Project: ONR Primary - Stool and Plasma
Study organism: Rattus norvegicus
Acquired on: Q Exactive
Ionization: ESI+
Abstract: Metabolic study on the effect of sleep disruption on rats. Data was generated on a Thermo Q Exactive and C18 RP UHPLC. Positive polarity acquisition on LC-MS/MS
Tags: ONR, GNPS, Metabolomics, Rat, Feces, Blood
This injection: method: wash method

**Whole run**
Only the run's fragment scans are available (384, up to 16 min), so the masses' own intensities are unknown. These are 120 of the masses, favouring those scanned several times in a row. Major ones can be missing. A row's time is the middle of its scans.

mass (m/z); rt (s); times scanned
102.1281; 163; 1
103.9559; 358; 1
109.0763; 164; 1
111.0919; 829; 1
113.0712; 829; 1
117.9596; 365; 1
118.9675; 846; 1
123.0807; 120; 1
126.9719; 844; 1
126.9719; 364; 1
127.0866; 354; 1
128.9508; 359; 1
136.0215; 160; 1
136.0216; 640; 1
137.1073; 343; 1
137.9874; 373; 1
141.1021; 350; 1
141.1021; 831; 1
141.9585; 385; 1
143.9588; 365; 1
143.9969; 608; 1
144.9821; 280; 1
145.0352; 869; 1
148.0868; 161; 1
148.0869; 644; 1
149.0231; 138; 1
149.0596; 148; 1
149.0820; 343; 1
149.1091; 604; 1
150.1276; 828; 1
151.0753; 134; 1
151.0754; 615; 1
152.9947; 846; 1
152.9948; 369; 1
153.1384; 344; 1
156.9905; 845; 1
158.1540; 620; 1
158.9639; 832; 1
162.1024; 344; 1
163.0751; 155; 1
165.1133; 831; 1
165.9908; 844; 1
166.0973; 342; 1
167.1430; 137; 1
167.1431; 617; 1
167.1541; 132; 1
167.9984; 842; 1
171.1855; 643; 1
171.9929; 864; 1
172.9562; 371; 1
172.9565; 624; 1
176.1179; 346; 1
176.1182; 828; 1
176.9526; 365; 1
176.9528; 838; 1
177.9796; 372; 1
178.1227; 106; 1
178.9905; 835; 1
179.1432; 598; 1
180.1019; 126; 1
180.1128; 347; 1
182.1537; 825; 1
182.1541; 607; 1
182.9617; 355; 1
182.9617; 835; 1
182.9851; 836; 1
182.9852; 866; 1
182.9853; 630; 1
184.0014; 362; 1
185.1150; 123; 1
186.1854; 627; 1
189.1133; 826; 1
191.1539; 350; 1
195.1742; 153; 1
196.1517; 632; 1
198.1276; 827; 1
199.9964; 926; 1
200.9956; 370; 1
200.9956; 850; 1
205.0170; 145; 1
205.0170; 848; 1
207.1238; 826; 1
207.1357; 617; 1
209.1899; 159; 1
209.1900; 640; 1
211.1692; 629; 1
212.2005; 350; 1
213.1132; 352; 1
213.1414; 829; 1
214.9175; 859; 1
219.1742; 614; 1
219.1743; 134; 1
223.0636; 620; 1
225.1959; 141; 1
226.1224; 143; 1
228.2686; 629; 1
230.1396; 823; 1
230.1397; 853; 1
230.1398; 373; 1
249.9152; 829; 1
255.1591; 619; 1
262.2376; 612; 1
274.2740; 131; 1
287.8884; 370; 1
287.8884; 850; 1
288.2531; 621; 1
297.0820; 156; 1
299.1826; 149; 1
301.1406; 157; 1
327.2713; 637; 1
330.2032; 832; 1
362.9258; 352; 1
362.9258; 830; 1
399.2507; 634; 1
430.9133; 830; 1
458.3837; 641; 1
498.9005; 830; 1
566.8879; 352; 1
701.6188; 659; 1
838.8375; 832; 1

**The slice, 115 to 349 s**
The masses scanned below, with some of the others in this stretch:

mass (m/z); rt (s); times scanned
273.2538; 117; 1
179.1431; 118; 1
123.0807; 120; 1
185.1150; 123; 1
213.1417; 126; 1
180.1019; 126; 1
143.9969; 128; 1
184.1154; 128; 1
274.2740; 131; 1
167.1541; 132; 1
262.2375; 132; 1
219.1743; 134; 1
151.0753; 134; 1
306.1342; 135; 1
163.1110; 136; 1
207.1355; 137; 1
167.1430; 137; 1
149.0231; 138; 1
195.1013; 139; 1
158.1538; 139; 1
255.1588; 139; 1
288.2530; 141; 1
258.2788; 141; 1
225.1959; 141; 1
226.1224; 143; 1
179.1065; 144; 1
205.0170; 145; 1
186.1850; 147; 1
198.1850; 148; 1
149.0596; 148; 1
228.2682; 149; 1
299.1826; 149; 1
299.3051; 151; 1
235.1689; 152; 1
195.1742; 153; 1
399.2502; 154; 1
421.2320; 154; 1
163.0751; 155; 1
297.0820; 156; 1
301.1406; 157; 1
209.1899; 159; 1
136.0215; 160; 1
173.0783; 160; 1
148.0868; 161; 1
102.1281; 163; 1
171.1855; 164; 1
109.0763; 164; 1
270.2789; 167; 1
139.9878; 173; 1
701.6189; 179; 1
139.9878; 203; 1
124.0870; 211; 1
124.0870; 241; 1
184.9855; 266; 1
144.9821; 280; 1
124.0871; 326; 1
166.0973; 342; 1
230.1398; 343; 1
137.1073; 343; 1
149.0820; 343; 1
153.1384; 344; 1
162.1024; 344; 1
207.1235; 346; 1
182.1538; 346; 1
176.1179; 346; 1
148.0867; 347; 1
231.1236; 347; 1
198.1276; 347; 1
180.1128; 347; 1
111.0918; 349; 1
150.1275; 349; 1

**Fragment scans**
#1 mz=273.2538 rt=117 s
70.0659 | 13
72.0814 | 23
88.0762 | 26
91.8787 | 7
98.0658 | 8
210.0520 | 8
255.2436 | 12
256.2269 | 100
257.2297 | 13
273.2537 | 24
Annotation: Assigned ions: 256.2269 C15H30NO2+, 88.0762 C4H10NO+, 72.0814 C4H10N+, 70.0659 C4H8N+. The ion is C15H33N2O2+. Confidence 1.00.

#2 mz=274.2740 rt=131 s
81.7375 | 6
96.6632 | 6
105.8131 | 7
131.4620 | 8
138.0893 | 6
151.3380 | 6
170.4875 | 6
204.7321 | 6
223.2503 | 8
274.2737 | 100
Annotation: The ion is C16H36NO2+. This scan alone may not settle the call.

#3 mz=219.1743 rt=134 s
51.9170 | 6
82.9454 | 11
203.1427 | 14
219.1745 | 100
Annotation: The ion is C15H23O+.

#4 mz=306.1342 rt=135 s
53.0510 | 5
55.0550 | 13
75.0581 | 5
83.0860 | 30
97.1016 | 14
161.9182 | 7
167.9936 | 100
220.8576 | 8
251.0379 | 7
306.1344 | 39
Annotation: Fragment formulas: 167.9936 C7H6NS2+, 97.1016 C7H13+, 83.0860 C6H11+, 55.0550 C4H7+. Ion formula probably C17H24NS2+. Confidence 0.51.

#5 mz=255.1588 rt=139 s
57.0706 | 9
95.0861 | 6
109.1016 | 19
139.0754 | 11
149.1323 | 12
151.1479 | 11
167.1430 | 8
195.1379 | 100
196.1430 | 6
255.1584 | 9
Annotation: Fragment formulas: 195.1379 C12H19O2+, 149.1323 C11H17+, 109.1016 C8H13+. The ion is C14H23O4+. Confidence 0.99.

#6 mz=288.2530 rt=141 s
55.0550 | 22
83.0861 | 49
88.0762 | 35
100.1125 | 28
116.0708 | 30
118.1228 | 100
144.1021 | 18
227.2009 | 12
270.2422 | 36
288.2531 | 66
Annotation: Assigned ions: 270.2422 C16H32NO2+, 118.1228 C6H16NO+, 83.0861 C6H11+. Likely formula C16H33NO3 ([M+H]+, ion C16H34NO3+). Confidence 0.74.

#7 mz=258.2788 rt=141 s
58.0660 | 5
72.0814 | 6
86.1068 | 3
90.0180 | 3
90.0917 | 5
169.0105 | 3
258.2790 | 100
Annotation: Fragment formulas: 72.0814 C4H10N+, 58.0660 C3H8N+. The ion is C16H36NO+. Confidence 0.97.
Possible structures (probability): 11% dodecyl-(2-hydroxyethyl)-dimethylazanium, CCCCCCCCCCCC[N+](C)(C)CCO as [M]+ | 4% 1-(tridecylamino)propan-2-ol, CCCCCCCCCCCCCNCC(C)O as [M+H]+ | 85% other

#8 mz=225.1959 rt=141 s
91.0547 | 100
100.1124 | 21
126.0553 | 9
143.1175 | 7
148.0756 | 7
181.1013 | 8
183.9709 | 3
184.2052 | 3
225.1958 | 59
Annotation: Assigned ions: 143.1175 C7H15N2O+, 100.1124 C6H14N+, 91.0547 C7H7+. Likely formula C13H24N2O ([M+H]+, ion C13H25N2O+). Confidence 0.81.
Possible structures for C13H24N2O [M+H]+ (probability): 24% Dicyclohexylurea, O=C(NC1CCCCC1)NC1CCCCC1 | 76% other

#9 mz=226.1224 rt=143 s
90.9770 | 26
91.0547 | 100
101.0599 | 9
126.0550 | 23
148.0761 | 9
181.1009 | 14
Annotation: Fragments: 181.1009 C14H13+, 148.0761 C9H10NO+, 91.0547 C7H7+. The ion is C15H16NO+. Confidence 1.00.

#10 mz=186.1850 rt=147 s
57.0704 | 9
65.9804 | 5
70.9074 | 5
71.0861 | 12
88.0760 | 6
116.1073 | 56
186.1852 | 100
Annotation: Peaks explained: 116.1073 C6H14NO+, 71.0861 C5H11+. Likely formula C11H23NO ([M+H]+, ion C11H24NO+). Confidence 0.98.
Possible structures for C11H23NO [M+H]+ (probability): 28% N-[(2S)-2-methylbutyl]hexanamide, CCCCCC(=O)NCC(C)CC | 4% N-pentylhexanamide, CCCCCNC(=O)CCCCC | 3% CCC(C)CNC(=O)C(C)C(C)C (in silico) | 65% other

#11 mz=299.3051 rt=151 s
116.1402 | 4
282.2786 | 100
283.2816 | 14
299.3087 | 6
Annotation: [M+H]+ of C18H38N2O; probably N-(4-aminobutyl)tetradecanamide, CCCCCCCCCCCCCC(=O)NCCCCN or a near isomer. Confidence 0.82.

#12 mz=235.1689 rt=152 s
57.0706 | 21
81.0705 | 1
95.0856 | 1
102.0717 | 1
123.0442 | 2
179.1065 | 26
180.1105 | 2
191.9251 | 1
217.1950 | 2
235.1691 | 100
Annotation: Assigned ions: 179.1065 C11H15O2+, 57.0706 C4H9+. Tentatively 3,5-Ditert-butyl-4-hydroxybenzaldehyde, CC(C)(C)c1cc(C=O)cc(C(C)(C)C)c1O or a related isomer (C15H22O2, [M+H]+). Confidence 0.58.
Possible structures for C15H22O2 [M+H]+ (probability): 44% 3,5-Ditert-butyl-4-hydroxybenzaldehyde, CC(C)(C)c1cc(C=O)cc(C(C)(C)C)c1O | 6% 3,5-Di-tert-butylsalicylaldehyde, CC(C)(C)c1cc(C=O)c(O)c(C(C)(C)C)c1 | 50% other

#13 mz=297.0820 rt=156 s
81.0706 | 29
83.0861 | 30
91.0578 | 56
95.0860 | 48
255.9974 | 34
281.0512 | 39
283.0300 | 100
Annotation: Likely siloxane background ion. This scan alone may not settle the call. Confidence 0.93.

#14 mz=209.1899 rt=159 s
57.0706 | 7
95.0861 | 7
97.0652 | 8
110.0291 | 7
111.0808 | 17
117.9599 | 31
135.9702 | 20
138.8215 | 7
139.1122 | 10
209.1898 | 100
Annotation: Fragment formulas: 139.1122 C9H15O+, 111.0808 C7H11O+. Likely formula C14H24O ([M+H]+, ion C14H25O+).

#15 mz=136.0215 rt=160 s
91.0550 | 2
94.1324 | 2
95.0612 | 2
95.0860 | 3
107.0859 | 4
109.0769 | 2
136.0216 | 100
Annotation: Ion formula probably C7H6NS+. This scan alone may not settle the call.

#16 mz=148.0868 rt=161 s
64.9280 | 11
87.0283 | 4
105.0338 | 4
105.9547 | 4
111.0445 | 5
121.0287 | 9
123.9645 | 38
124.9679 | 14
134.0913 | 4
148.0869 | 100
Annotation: Ion formula probably C8H10N3+. This scan alone may not settle the call.

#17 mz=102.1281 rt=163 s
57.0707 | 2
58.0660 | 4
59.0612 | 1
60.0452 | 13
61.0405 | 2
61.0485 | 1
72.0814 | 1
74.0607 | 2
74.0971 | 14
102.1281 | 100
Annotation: Assigned product ions: 74.0971 C4H12N+, 58.0660 C3H8N+, 57.0707 C4H9+. Tentatively Triethylamine, CCN(CC)CC or a related isomer (C6H15N, [M+H]+). Confidence 0.50. Likely class: Organonitrogen compounds.
Possible structures for C6H15N [M+H]+ (probability): 49% Triethylamine, CCN(CC)CC | 51% other

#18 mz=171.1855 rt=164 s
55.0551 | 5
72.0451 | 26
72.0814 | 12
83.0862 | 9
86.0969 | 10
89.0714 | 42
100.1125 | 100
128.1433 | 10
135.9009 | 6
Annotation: Peaks explained: 100.1125 C6H14N+, 72.0814 C4H10N+. Likely formula C10H22N2 ([M+H]+, ion C10H23N2+). Confidence 0.88.

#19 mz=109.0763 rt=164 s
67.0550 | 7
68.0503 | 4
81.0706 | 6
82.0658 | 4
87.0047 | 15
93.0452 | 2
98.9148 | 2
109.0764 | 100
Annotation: Fragment formulas: 93.0452 C5H5N2+, 82.0658 C5H8N+, 68.0503 C4H6N+, 67.0550 C5H7+. Likely formula C6H8N2 ([M+H]+, ion C6H9N2+).

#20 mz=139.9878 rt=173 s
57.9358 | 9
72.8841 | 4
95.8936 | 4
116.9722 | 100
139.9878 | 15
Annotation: Likely inorganic or metal-containing ion. Confidence 0.65.

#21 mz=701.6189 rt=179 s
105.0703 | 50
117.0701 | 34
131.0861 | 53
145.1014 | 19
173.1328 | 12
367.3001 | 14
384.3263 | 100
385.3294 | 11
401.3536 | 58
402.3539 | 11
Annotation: Assigned ions: 401.3536 C26H45N2O+, 384.3263 C26H42NO+, 131.0861 C10H11+, 105.0703 C8H9+. Ion formula probably C44H81N2O4+. Confidence 0.67. Likely class: Fatty Acyls.
Possible structures for C44H80N2O4 [M+H]+ (probability): 43% CCCCCCC(O)CCCCCCCCCCC(=O)NCc1cccc(CNC(=O)CCCCCCCCCCC(O)CCCCCC)c1 | 57% other

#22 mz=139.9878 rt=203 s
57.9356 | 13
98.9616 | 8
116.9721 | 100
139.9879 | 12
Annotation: Likely inorganic or metal-containing ion. Confidence 0.80.

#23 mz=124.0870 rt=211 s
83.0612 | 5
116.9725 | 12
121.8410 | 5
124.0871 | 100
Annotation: Ion formula probably C6H10N3+.

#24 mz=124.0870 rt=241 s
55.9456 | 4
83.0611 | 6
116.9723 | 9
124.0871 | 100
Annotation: Ion formula probably C6H10N3+.

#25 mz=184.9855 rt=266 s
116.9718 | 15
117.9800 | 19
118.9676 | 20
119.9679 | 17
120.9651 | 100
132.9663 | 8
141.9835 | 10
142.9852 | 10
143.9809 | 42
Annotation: Likely inorganic or metal-containing ion. Confidence 0.80.

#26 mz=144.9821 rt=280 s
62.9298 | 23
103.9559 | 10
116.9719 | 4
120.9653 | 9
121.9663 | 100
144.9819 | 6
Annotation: Likely inorganic or metal-containing ion. Confidence 0.80.

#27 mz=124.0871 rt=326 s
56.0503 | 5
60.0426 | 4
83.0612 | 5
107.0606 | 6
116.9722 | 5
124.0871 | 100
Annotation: Fragments: 107.0606 C6H7N2+, 83.0612 C4H7N2+. The ion is C6H10N3+. Confidence 1.00.

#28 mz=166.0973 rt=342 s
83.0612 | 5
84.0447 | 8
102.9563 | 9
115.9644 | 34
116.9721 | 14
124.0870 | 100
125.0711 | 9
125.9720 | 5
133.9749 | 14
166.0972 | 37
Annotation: Likely formula C8H11N3O ([M+H]+, ion C8H12N3O+). This scan alone may not settle the call. Confidence 0.88.

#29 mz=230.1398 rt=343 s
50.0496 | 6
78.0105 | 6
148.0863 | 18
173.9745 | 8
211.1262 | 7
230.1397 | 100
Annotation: The ion is C12H16N5+. This scan alone may not settle the call.

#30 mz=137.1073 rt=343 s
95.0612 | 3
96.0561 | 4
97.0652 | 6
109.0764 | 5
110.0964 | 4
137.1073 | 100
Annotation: Assigned ions: 110.0964 C7H12N+, 109.0764 C6H9N2+. Likely formula C8H12N2 ([M+H]+, ion C8H13N2+). Confidence 0.93.
Possible structures for C8H12N2 [M+H]+ (probability): 26% 2-Methyl-3-propylpyrazine, CCCc1nccnc1C | 7% 2-cyclobutyl-1-methylimidazole, Cn1ccnc1C1CCC1 | 7% 2-Methyl-5-propylpyrazine, CCCc1cnc(C)cn1 | 60% other

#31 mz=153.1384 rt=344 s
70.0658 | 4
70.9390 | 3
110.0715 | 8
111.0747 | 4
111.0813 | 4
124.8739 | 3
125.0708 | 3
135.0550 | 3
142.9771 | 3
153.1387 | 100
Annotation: The ion is C9H17N2+. This scan alone may not settle the call.

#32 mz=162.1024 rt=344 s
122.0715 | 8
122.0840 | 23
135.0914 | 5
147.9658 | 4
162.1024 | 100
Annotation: Assigned product ions: 135.0914 C8H11N2+, 122.0715 C6H8N3+. Likely formula C9H11N3 ([M+H]+, ion C9H12N3+). Confidence 0.71.

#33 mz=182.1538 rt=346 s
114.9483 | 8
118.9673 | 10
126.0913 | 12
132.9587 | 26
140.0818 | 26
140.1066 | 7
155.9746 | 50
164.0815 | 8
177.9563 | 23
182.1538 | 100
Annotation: The ion is C11H20NO+. This scan alone may not settle the call. Much of the strong signal is not assigned to this ion.

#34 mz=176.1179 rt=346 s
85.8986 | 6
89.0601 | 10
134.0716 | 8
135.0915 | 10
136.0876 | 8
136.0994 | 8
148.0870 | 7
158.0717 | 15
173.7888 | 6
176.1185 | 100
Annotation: Assigned product ions: 148.0870 C8H10N3+, 136.0876 C7H10N3+, 135.0915 C8H11N2+, 134.0716 C7H8N3+. Ion formula probably C10H14N3+. Confidence 0.54.

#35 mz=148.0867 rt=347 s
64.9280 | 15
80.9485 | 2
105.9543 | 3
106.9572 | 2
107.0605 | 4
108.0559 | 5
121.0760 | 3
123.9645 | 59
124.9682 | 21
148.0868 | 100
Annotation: Fragments: 121.0760 C7H9N2+, 108.0559 C5H6N3+, 107.0605 C6H7N2+. Ion formula probably C8H10N3+.

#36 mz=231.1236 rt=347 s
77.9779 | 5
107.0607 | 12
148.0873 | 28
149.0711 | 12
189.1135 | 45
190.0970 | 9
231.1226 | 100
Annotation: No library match. Formula candidates: C12H15N4O+ 0.81. The first would be C12H14N4O as [M+H]+. If C12H15N4O+: fragments: 189.1135 C10H13N4+, 149.0711 C8H9N2O+, 148.0873 C8H10N3+. Neutral losses: C2H2O to 189.1135.

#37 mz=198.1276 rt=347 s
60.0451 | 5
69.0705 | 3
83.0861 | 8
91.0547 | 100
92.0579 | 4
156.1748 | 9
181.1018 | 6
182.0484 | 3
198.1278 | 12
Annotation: Fragments: 91.0547 C7H7+, 83.0861 C6H11+. The ion is C14H16N+. Confidence 1.00. Likely class: Benzene and substituted derivatives.

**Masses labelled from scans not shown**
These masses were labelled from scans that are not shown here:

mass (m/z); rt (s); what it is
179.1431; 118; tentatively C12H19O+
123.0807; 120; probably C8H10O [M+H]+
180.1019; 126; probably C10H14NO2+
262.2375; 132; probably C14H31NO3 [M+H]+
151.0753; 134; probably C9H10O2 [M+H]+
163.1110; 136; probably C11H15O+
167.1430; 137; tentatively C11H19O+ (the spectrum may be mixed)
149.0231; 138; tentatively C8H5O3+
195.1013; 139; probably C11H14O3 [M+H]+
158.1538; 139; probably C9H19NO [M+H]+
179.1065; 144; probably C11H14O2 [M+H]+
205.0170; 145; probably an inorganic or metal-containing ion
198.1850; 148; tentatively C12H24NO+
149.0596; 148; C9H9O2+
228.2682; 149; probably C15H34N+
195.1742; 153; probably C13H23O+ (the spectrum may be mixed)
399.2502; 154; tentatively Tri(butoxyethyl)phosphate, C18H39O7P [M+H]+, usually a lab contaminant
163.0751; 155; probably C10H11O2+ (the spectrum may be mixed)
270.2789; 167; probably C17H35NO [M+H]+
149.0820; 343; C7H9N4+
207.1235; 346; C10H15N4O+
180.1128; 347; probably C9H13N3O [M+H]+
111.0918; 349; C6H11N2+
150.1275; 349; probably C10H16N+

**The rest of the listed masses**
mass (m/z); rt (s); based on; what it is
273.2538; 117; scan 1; C15H33N2O2+
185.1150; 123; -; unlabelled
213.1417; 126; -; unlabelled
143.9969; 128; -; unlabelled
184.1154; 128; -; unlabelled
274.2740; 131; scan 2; probably C16H36NO2+
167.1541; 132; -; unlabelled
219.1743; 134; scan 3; probably C15H23O+
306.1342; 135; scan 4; tentatively C17H24NS2+
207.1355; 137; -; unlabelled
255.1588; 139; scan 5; C14H23O4+
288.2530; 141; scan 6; probably C16H33NO3 [M+H]+
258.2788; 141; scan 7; C16H36NO+
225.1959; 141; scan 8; probably C13H24N2O [M+H]+
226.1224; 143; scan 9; C15H16NO+
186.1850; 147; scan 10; probably C11H23NO [M+H]+
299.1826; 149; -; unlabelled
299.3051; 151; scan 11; likely N-(4-aminobutyl)tetradecanamide or an isomer, C18H38N2O [M+H]+
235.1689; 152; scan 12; tentatively 3,5-Ditert-butyl-4-hydroxybenzaldehyde or an isomer, C15H22O2 [M+H]+, usually a lab contaminant
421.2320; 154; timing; probably [M+Na]+ of the molecule that gives 399.2502 (tentatively Tri(butoxyethyl)phosphate), usually a lab contaminant
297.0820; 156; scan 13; probably a siloxane background ion
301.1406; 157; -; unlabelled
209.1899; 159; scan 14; probably C14H24O [M+H]+
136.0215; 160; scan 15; tentatively C7H6NS+
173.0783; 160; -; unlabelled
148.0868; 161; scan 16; tentatively C8H10N3+
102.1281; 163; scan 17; tentatively Triethylamine or an isomer, C6H15N [M+H]+, usually a lab contaminant
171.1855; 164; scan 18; probably C10H22N2 [M+H]+
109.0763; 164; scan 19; probably C6H8N2 [M+H]+
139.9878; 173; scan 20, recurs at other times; probably an inorganic or metal-containing ion (perhaps background, or a peak's tail)
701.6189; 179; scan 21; tentatively C44H81N2O4+
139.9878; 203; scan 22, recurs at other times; probably an inorganic or metal-containing ion (perhaps background, or a peak's tail)
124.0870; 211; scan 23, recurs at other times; tentatively C6H10N3+ (perhaps background, or a peak's tail)
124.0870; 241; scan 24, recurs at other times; tentatively C6H10N3+ (perhaps background, or a peak's tail)
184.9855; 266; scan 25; probably an inorganic or metal-containing ion
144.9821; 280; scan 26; probably an inorganic or metal-containing ion
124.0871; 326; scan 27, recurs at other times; C6H10N3+ (perhaps background, or a peak's tail)
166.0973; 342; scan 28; probably C8H11N3O [M+H]+
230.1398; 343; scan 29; probably C12H16N5+
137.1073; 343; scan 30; probably C8H12N2 [M+H]+
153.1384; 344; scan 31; probably C9H17N2+
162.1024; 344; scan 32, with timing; probably [M+H-H2O]+ of the molecule that gives 180.1128 (C9H13N3O)
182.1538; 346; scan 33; probably C11H20NO+ (the spectrum may be mixed)
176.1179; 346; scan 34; tentatively C10H14N3+
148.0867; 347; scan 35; tentatively C8H10N3+
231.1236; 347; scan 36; unlabelled
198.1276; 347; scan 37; C14H16N+

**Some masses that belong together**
- At 154 s, 2 masses probably come from one molecule, tentatively Tri(butoxyethyl)phosphate (C18H39O7P), usually a lab contaminant: 399.2502 [M+H]+ and 421.2320 [M+Na]+.
- At 347 s, 2 masses probably come from one molecule, C9H13N3O: 180.1128 [M+H]+ and 162.1024 [M+H-H2O]+.